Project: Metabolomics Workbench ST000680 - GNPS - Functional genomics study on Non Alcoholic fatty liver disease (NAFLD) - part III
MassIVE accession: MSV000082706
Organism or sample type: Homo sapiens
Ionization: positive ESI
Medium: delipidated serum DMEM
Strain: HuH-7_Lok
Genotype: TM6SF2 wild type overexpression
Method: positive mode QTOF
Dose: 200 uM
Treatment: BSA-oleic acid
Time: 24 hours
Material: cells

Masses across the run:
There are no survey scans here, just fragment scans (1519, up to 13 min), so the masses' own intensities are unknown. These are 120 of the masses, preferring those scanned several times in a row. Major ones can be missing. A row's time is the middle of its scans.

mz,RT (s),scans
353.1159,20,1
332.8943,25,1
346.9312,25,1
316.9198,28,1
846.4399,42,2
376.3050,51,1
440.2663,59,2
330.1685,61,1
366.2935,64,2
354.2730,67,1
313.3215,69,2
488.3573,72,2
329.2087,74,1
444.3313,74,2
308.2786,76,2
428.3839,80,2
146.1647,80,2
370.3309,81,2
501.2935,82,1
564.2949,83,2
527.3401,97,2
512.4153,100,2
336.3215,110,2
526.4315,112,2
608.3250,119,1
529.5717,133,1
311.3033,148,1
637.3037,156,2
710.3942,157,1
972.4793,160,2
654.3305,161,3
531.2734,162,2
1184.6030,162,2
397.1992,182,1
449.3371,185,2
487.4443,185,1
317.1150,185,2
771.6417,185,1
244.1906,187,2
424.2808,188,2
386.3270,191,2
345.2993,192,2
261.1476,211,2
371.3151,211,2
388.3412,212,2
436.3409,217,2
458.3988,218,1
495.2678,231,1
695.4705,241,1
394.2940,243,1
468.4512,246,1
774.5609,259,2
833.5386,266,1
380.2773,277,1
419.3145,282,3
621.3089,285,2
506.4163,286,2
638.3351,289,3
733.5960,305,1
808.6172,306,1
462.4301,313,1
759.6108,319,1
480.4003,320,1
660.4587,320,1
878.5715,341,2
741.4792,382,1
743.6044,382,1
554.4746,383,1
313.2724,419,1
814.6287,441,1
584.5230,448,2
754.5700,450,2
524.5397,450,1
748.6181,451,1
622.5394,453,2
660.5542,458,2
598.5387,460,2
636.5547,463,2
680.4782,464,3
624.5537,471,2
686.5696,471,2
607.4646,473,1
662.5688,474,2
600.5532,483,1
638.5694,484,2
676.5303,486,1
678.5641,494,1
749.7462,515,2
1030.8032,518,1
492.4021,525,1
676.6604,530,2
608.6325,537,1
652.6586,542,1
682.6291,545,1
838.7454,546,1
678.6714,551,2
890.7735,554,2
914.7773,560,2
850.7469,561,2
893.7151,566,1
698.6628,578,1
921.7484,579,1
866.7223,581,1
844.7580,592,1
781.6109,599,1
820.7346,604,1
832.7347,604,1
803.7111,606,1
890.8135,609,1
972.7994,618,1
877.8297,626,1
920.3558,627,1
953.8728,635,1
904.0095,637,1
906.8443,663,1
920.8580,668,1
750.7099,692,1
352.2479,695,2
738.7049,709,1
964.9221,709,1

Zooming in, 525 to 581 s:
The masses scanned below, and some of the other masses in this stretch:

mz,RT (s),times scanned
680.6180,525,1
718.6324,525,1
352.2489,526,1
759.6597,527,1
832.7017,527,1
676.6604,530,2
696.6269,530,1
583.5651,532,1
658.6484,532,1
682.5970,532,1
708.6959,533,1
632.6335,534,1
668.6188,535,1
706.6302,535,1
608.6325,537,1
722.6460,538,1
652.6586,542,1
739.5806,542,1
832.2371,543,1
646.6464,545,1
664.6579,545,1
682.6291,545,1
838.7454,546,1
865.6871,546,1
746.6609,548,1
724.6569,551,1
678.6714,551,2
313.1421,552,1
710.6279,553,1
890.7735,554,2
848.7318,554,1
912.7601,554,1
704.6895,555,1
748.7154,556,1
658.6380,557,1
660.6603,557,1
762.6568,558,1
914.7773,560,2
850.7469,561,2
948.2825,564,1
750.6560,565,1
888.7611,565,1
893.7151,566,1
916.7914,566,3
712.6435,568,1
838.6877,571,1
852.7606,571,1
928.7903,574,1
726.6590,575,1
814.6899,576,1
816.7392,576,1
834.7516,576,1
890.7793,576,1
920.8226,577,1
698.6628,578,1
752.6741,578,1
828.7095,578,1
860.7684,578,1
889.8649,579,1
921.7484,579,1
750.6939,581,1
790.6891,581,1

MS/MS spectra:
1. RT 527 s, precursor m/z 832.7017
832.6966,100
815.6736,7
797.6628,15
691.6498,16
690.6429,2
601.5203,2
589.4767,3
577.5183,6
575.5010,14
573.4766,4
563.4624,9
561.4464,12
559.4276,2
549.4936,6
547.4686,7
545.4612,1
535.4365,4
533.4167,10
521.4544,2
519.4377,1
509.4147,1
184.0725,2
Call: Ion formula probably C51H94NO7+.
Annotated peaks:
m/z 519.4377 C33H59O4+
m/z 521.4544 C33H61O4+
m/z 533.4167 C33H57O5+
m/z 535.4365 C33H59O5+
m/z 547.4686 C35H63O4+
m/z 573.4766 C36H63NO4+•
m/z 575.5010 C37H67O4+
m/z 577.5183 C37H69O4+
m/z 601.5203 C39H69O4+
m/z 690.6429 C44H84NO4+
m/z 797.6628 C51H89O6+ loss of H2O + NH3
m/z 815.6736 C51H91O7+ loss of NH3
m/z 832.6966 C51H94NO7+ precursor

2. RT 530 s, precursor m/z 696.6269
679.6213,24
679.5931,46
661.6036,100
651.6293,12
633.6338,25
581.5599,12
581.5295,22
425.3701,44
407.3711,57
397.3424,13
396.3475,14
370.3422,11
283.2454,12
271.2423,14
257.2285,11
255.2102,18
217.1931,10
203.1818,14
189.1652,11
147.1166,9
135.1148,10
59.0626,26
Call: Ion formula C46H82NO3+; adduct and structure open. This scan alone may not settle the call.

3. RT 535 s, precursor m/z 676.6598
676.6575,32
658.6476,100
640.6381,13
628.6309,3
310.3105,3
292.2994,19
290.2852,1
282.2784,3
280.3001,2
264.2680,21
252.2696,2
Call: A weak lead: Cer 44:2;O2, C44H85NO3, [M+H]+.
Annotated peaks:
m/z 264.2680 C18H34N+
m/z 292.2994 C20H38N+
m/z 640.6381 C44H82NO+ loss of 2 H2O
m/z 658.6476 C44H84NO2+ loss of H2O
m/z 676.6575 C44H86NO3+ precursor

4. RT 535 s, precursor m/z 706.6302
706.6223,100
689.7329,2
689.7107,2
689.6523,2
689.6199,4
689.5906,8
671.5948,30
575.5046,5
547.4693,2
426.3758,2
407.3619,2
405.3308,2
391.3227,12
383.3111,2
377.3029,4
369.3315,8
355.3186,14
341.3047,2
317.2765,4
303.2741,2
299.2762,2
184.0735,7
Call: Lipid: DG 19:0_22:3 (C44H80O5, [M+NH4]+). Double-bond positions are not determined.
Annotated peaks:
m/z 341.3047 C21H41O3+
m/z 355.3186 C22H43O3+
m/z 377.3029 C24H41O3+
m/z 391.3227 C25H43O3+
m/z 547.4693 C35H63O4+
m/z 575.5046 C37H67O4+
m/z 671.5948 C44H79O4+ loss of H2O + NH3

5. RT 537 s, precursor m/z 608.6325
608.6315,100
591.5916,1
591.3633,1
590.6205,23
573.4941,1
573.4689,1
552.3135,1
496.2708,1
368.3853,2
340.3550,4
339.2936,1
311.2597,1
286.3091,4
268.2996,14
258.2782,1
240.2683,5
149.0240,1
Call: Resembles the [M+H]+ spectrum of Cer 40:0;O2 (m/z 624.6289); the precursor differs by -O. So [M+H]+ of C40H81NO2. Reads as one oxygen fewer (a deoxy form). The formula is firmer than the structure.
Annotated peaks:
m/z 240.2683 C16H34N+
m/z 258.2782 C16H36NO+
m/z 268.2996 C18H38N+
m/z 286.3091 C18H40NO+
m/z 590.6205 C40H80NO+ loss of H2O
m/z 608.6315 C40H82NO2+ precursor

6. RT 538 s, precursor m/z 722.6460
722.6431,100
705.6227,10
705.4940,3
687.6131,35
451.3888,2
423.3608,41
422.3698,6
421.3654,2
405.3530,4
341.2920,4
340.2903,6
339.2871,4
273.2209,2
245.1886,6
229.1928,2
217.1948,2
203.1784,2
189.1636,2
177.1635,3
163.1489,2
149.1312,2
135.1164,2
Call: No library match. No confident formula. Neutral losses: NH3 to 705.6227, H2O + NH3 to 687.6131. Fragments with one fitting formula: 135.1164 C10H15+.

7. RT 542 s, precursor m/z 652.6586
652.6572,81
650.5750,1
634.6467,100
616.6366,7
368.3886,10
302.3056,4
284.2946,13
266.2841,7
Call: Lipid Cer 42:0;O2 (C42H85NO3, [M+H]+), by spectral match. Only the total of carbons and double bonds is known. Compound class: ceramide.
Annotated peaks:
m/z 266.2841 C18H36N+
m/z 284.2946 C18H38NO+
m/z 302.3056 C18H40NO2+
m/z 368.3886 C24H50NO+
m/z 616.6366 C42H82NO+ loss of 2 H2O
m/z 634.6467 C42H84NO2+ loss of H2O
m/z 652.6572 C42H86NO3+ precursor

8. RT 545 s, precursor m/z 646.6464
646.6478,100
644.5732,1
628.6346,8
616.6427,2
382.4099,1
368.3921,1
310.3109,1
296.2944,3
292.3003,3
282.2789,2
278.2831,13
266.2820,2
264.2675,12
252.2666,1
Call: Ion formula C43H84NO2+; adduct and structure open. Class: Sphingolipids.
Annotated peaks:
m/z 264.2675 C18H34N+
m/z 278.2831 C19H36N+
m/z 282.2789 C18H36NO+
m/z 292.3003 C20H38N+
m/z 296.2944 C19H38NO+
m/z 310.3109 C20H40NO+
m/z 616.6427 C42H82NO+ loss of CH2O
m/z 646.6478 C43H84NO2+ precursor

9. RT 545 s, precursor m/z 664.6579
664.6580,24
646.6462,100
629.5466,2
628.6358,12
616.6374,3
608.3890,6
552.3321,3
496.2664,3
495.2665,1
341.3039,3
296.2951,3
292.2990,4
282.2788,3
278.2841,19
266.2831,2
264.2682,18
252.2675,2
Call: Likely formula C43H85NO3 ([M+H]+, ion C43H86NO3+). Class: Sphingolipids.
Annotated peaks:
m/z 264.2682 C18H34N+
m/z 278.2841 C19H36N+
m/z 628.6358 C43H82NO+ loss of 2 H2O
m/z 646.6462 C43H84NO2+ loss of H2O
m/z 664.6580 C43H86NO3+ precursor

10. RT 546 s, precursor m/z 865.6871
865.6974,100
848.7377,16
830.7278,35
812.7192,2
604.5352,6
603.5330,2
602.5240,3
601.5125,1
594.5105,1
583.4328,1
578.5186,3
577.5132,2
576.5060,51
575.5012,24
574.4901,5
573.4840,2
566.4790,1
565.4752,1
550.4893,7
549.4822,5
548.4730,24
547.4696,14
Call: Ion formula probably C53H94NaO7+.
Annotated peaks:
m/z 549.4822 C33H66NaO4+
m/z 865.6974 C53H94NaO7+ precursor

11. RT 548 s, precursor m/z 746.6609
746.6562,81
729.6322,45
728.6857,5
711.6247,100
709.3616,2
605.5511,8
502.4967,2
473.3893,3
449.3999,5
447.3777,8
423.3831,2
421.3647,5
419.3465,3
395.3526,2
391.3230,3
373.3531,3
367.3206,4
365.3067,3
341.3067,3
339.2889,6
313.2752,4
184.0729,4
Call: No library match. Formula candidates: C45H89NNaO5+ 0.12. Neutral losses: H2O + NH3 to 711.6247.

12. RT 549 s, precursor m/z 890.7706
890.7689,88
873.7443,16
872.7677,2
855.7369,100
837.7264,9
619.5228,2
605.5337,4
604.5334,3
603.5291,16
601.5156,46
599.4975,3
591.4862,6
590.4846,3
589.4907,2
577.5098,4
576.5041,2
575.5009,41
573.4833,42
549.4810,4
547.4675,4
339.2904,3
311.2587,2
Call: Ion formula C55H102NO7+; adduct and structure open. The selected precursor is its M+2 isotope peak.

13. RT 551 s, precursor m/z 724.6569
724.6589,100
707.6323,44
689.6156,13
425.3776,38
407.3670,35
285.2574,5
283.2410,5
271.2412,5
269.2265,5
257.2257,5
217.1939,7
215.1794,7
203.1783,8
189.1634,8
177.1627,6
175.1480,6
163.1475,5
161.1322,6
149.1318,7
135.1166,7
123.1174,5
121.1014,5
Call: Likely formula C48H82O3 ([M+NH4]+, ion C48H86NO3+).
Annotated peaks:
m/z 121.1014 C9H13+
m/z 123.1174 C9H15+
m/z 135.1166 C10H15+
m/z 149.1318 C11H17+
m/z 161.1322 C12H17+
m/z 163.1475 C12H19+
m/z 175.1480 C13H19+
m/z 177.1627 C13H21+
m/z 189.1634 C14H21+
m/z 203.1783 C15H23+
m/z 215.1794 C16H23+
m/z 217.1939 C16H25+
m/z 257.2257 C19H29+
m/z 269.2265 C20H29+
m/z 271.2412 C20H31+
m/z 283.2410 C21H31+
m/z 285.2574 C21H33+
m/z 407.3670 C30H47+
m/z 425.3776 C30H49O+
m/z 707.6323 C48H83O3+ loss of NH3
m/z 724.6589 C48H86NO3+ precursor

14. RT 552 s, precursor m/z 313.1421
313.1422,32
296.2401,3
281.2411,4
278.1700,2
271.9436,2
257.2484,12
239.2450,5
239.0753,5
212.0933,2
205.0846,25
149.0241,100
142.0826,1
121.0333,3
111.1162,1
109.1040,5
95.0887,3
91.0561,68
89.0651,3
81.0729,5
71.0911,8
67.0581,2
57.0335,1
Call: Likely Benzyl butyl phthalate, CCCCOC(=O)c1ccccc1C(=O)OCc1ccccc1 or a close isomer (C19H20O4, [M+H]+). Class: Benzene and substituted derivatives. This scan alone may not settle the call.
Annotated peaks:
m/z 149.0241 C8H5O3+
m/z 205.0846 C12H13O3+
m/z 313.1422 C19H21O4+ precursor

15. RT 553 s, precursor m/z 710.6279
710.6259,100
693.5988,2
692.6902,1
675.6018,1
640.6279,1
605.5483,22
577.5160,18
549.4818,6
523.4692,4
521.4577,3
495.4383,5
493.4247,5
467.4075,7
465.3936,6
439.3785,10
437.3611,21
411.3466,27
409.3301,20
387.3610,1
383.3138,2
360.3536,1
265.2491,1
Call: Lipid: TG 40:1 (C43H80O6, [M+NH4]+).
Annotated peaks:
m/z 383.3138 C23H43O4+
m/z 409.3301 C25H45O4+
m/z 411.3466 C25H47O4+
m/z 437.3611 C27H49O4+
m/z 439.3785 C27H51O4+
m/z 465.3936 C29H53O4+
m/z 467.4075 C29H55O4+
m/z 493.4247 C31H57O4+
m/z 495.4383 C31H59O4+
m/z 521.4577 C33H61O4+
m/z 523.4692 C33H63O4+
m/z 577.5160 C37H69O4+
m/z 605.5483 C39H73O4+
m/z 640.6279 C40H82NO4+ loss of C3H2O2
m/z 693.5988 C43H81O6+ loss of NH3
m/z 710.6259 C43H84NO6+ precursor

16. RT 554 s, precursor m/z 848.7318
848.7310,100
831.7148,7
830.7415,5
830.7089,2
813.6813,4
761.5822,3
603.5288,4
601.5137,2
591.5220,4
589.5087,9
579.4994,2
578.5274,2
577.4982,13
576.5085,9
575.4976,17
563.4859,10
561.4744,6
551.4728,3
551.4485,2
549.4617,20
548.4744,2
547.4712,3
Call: Ion formula probably C52H98NO7+.
Annotated peaks:
m/z 547.4712 C35H63O4+
m/z 561.4744 C32H65O7+
m/z 563.4859 C32H67O7+
m/z 576.5085 C37H68O4+•
m/z 579.4994 C36H67O5+
m/z 589.5087 C37H67NO4+•
m/z 848.7310 C52H98NO7+ precursor

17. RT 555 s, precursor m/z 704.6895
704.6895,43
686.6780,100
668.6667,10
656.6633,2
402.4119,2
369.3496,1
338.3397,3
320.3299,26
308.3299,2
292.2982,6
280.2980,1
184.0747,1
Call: Likely formula C46H89NO3 ([M+H]+, ion C46H90NO3+). Class: Sphingolipids.
Annotated peaks:
m/z 292.2982 C20H38N+
m/z 320.3299 C22H42N+
m/z 668.6667 C46H86NO+ loss of 2 H2O
m/z 686.6780 C46H88NO2+ loss of H2O
m/z 704.6895 C46H90NO3+ precursor

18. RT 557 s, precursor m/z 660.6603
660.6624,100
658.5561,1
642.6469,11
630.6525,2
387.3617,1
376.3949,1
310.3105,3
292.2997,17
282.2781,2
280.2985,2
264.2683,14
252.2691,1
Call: Ion formula C44H86NO2+; adduct and structure open. Class: Sphingolipids.
Annotated peaks:
m/z 252.2691 C17H34N+
m/z 264.2683 C18H34N+
m/z 280.2985 C19H38N+
m/z 282.2781 C18H36NO+
m/z 292.2997 C20H38N+
m/z 310.3105 C20H40NO+
m/z 376.3949 C26H50N+
m/z 630.6525 C43H84NO+ loss of CH2O
m/z 660.6624 C44H86NO2+ precursor

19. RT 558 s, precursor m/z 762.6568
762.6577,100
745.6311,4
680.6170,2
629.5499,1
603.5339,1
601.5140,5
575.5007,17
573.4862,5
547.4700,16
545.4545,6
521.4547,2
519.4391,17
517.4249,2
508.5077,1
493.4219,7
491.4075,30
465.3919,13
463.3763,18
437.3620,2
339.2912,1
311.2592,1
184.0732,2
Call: Lipid: TG 44:3 (C47H84O6, [M+NH4]+). Only the total of carbons and double bonds is known.
Annotated peaks:
m/z 311.2592 C19H35O3+
m/z 437.3620 C27H49O4+
m/z 463.3763 C29H51O4+
m/z 465.3919 C29H53O4+
m/z 491.4075 C31H55O4+
m/z 493.4219 C31H57O4+
m/z 517.4249 C33H57O4+
m/z 519.4391 C33H59O4+
m/z 521.4547 C33H61O4+
m/z 545.4545 C35H61O4+
m/z 547.4700 C35H63O4+
m/z 573.4862 C37H65O4+
m/z 575.5007 C37H67O4+
m/z 629.5499 C41H73O4+
m/z 680.6170 C42H82NO5+ loss of C5H6O
m/z 745.6311 C47H85O6+ loss of NH3
m/z 762.6577 C47H88NO6+ precursor

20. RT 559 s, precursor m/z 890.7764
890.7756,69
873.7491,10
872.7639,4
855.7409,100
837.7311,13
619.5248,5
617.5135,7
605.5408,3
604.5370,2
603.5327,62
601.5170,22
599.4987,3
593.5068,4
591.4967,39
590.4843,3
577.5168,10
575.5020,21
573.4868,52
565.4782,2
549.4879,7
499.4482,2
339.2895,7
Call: Ion formula probably C55H104NO7+.
Annotated peaks:
m/z 339.2895 C21H39O3+
m/z 549.4879 C35H65O4+
m/z 573.4868 C37H65O4+
m/z 575.5020 C37H67O4+
m/z 577.5168 C37H69O4+
m/z 591.4967 C37H67O5+
m/z 601.5170 C39H69O4+
m/z 603.5327 C39H71O4+
m/z 617.5135 C39H69O5+
m/z 837.7311 C55H97O5+ loss of 2 H2O + NH3
m/z 855.7409 C55H99O6+ loss of H2O + NH3
m/z 873.7491 C55H101O7+ loss of NH3
m/z 890.7756 C55H104NO7+ precursor

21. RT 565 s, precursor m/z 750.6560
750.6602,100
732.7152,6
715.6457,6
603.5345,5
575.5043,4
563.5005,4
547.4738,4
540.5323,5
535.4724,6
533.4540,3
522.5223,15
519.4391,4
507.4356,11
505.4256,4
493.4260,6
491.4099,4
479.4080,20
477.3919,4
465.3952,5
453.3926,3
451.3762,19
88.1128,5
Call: Ion formula C46H88NO6+; adduct and structure open. Class: Glycerolipids.
Annotated peaks:
m/z 451.3762 C28H51O4+
m/z 453.3926 C28H53O4+
m/z 465.3952 C29H53O4+
m/z 477.3919 C30H53O4+
m/z 479.4080 C30H55O4+
m/z 491.4099 C31H55O4+
m/z 493.4260 C31H57O4+
m/z 505.4256 C32H57O4+
m/z 519.4391 C33H59O4+
m/z 522.5223 C34H68NO2+
m/z 533.4540 C34H61O4+
m/z 535.4724 C34H63O4+
m/z 540.5323 C34H70NO3+
m/z 547.4738 C35H63O4+
m/z 563.5005 C36H67O4+
m/z 575.5043 C37H67O4+
m/z 603.5345 C39H71O4+
m/z 715.6457 C46H85NO4+•
m/z 750.6602 C46H88NO6+ precursor

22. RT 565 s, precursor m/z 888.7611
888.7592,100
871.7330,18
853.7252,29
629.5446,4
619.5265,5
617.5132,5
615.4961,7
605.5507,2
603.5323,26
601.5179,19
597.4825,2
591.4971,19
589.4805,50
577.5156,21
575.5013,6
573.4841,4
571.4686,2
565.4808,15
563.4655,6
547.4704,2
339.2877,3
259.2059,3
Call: Likely formula C55H98O7 ([M+NH4]+, ion C55H102NO7+). Class: Glycerolipids.
Annotated peaks:
m/z 259.2059 C18H27O+
m/z 339.2877 C21H39O3+
m/z 563.4655 C35H63O5+
m/z 565.4808 C35H65O5+
m/z 571.4686 C37H63O4+
m/z 573.4841 C37H65O4+
m/z 575.5013 C37H67O4+
m/z 577.5156 C37H69O4+
m/z 589.4805 C37H65O5+
m/z 591.4971 C37H67O5+
m/z 601.5179 C39H69O4+
m/z 603.5323 C39H71O4+
m/z 605.5507 C39H73O4+
m/z 615.4961 C39H67O5+
m/z 617.5132 C39H69O5+
m/z 619.5265 C39H71O5+
m/z 853.7252 C55H97O6+ loss of H2O + NH3
m/z 871.7330 C55H99O7+ loss of NH3
m/z 888.7592 C55H102NO7+ precursor

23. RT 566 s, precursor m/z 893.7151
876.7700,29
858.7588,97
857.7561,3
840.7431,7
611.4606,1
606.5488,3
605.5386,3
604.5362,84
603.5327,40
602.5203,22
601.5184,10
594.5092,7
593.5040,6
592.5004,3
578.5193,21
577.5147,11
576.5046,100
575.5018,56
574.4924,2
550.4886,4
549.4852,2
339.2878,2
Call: Comes out with scan 22, and the two masses fit one molecule, C55H98O7, as [M+NH4]+ there and [M+Na]+ here. So this ion is probably C55H98NaO7+.

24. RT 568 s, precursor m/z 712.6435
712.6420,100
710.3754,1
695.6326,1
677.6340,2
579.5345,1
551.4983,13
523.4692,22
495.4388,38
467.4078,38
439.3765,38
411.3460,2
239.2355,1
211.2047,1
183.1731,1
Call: Level 3: TG 40:0 | C43H82O6 | [M+NH4]+.
Annotated peaks:
m/z 411.3460 C25H47O4+
m/z 439.3765 C27H51O4+
m/z 467.4078 C29H55O4+
m/z 495.4388 C31H59O4+
m/z 523.4692 C33H63O4+
m/z 712.6420 C43H86NO6+ precursor

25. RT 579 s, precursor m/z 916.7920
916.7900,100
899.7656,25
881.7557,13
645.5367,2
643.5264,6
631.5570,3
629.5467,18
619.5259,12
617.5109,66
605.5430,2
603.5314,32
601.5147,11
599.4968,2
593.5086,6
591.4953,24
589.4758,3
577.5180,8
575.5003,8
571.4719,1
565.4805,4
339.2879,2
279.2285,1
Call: Likely formula C57H102O7 ([M+NH4]+, ion C57H106NO7+). Class: Glycerolipids.
Annotated peaks:
m/z 565.4805 C35H65O5+
m/z 575.5003 C37H67O4+
m/z 577.5180 C37H69O4+
m/z 591.4953 C37H67O5+
m/z 603.5314 C39H71O4+
m/z 617.5109 C39H69O5+
m/z 619.5259 C39H71O5+
m/z 629.5467 C41H73O4+
m/z 643.5264 C41H71O5+
m/z 881.7557 C57H101O6+ loss of H2O + NH3
m/z 899.7656 C57H103O7+ loss of NH3
m/z 916.7900 C57H106NO7+ precursor

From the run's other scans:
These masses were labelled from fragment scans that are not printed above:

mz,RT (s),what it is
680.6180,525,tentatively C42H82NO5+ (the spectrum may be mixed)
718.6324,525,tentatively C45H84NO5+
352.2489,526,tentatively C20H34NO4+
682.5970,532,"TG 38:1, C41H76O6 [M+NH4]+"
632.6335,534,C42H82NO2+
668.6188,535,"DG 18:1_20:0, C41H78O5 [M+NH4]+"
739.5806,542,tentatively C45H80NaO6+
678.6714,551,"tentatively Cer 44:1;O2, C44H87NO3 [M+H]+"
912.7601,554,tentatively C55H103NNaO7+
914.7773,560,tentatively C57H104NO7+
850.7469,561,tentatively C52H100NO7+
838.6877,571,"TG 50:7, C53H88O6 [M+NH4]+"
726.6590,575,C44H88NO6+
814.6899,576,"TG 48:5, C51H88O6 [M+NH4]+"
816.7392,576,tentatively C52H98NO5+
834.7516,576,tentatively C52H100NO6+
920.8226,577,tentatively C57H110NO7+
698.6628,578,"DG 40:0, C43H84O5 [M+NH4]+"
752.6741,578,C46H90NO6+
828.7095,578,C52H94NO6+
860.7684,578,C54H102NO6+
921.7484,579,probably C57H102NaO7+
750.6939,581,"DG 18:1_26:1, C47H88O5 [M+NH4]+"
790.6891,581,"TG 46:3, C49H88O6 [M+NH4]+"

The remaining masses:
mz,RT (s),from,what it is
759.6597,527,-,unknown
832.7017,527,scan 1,tentatively C51H94NO7+
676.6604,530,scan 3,"tentatively Cer 44:2;O2, C44H85NO3 [M+H]+"
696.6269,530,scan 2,probably C46H82NO3+
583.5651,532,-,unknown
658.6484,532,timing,probably [M+H-H2O]+ of the molecule that gives 676.6604 (tentatively Cer 44:2;O2)
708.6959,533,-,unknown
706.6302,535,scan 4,"DG 19:0_22:3, C44H80O5 [M+NH4]+"
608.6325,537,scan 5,probably C40H81NO2 [M+H]+
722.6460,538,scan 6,unknown
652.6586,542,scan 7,"putatively Cer 42:0;O2, C42H85NO3 [M+H]+"
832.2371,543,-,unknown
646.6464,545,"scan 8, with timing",probably [M+H-H2O]+ of the molecule that gives 664.6579 (C43H85NO3)
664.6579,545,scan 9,probably C43H85NO3 [M+H]+
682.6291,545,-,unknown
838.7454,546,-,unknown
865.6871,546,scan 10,tentatively C53H94NaO7+
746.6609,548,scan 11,unknown
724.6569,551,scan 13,probably C48H82O3 [M+NH4]+
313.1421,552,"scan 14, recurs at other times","likely Benzyl butyl phthalate or an isomer, C19H20O4 [M+H]+, usually a lab contaminant (perhaps background, or a peak's tail)"
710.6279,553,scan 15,"TG 40:1, C43H80O6 [M+NH4]+"
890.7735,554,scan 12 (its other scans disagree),perhaps an isotope peak of C55H102NO7+
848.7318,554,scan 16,tentatively C52H98NO7+
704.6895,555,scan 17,probably C46H89NO3 [M+H]+
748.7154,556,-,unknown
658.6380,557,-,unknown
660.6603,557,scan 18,C44H86NO2+
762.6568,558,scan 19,"TG 44:3, C47H84O6 [M+NH4]+"
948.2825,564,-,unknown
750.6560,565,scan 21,C46H88NO6+
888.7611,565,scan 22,probably C55H98O7 [M+NH4]+
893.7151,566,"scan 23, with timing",probably [M+Na]+ of the molecule that gives 888.7611 (C55H98O7)
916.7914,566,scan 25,probably C57H102O7 [M+NH4]+
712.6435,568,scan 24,"TG 40:0, C43H82O6 [M+NH4]+"
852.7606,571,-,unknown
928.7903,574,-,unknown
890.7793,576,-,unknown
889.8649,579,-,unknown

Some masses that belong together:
- At 530 s, 2 masses probably come from one molecule, tentatively Cer 44:2;O2 (C44H85NO3): 676.6604 [M+H]+ and 658.6484 [M+H-H2O]+.
- At 545 s, 2 masses probably come from one molecule, C43H85NO3: 664.6579 [M+H]+ and 646.6464 [M+H-H2O]+.
- At 565 s, 2 masses probably come from one molecule, C55H98O7: 888.7611 [M+NH4]+ and 893.7151 [M+Na]+.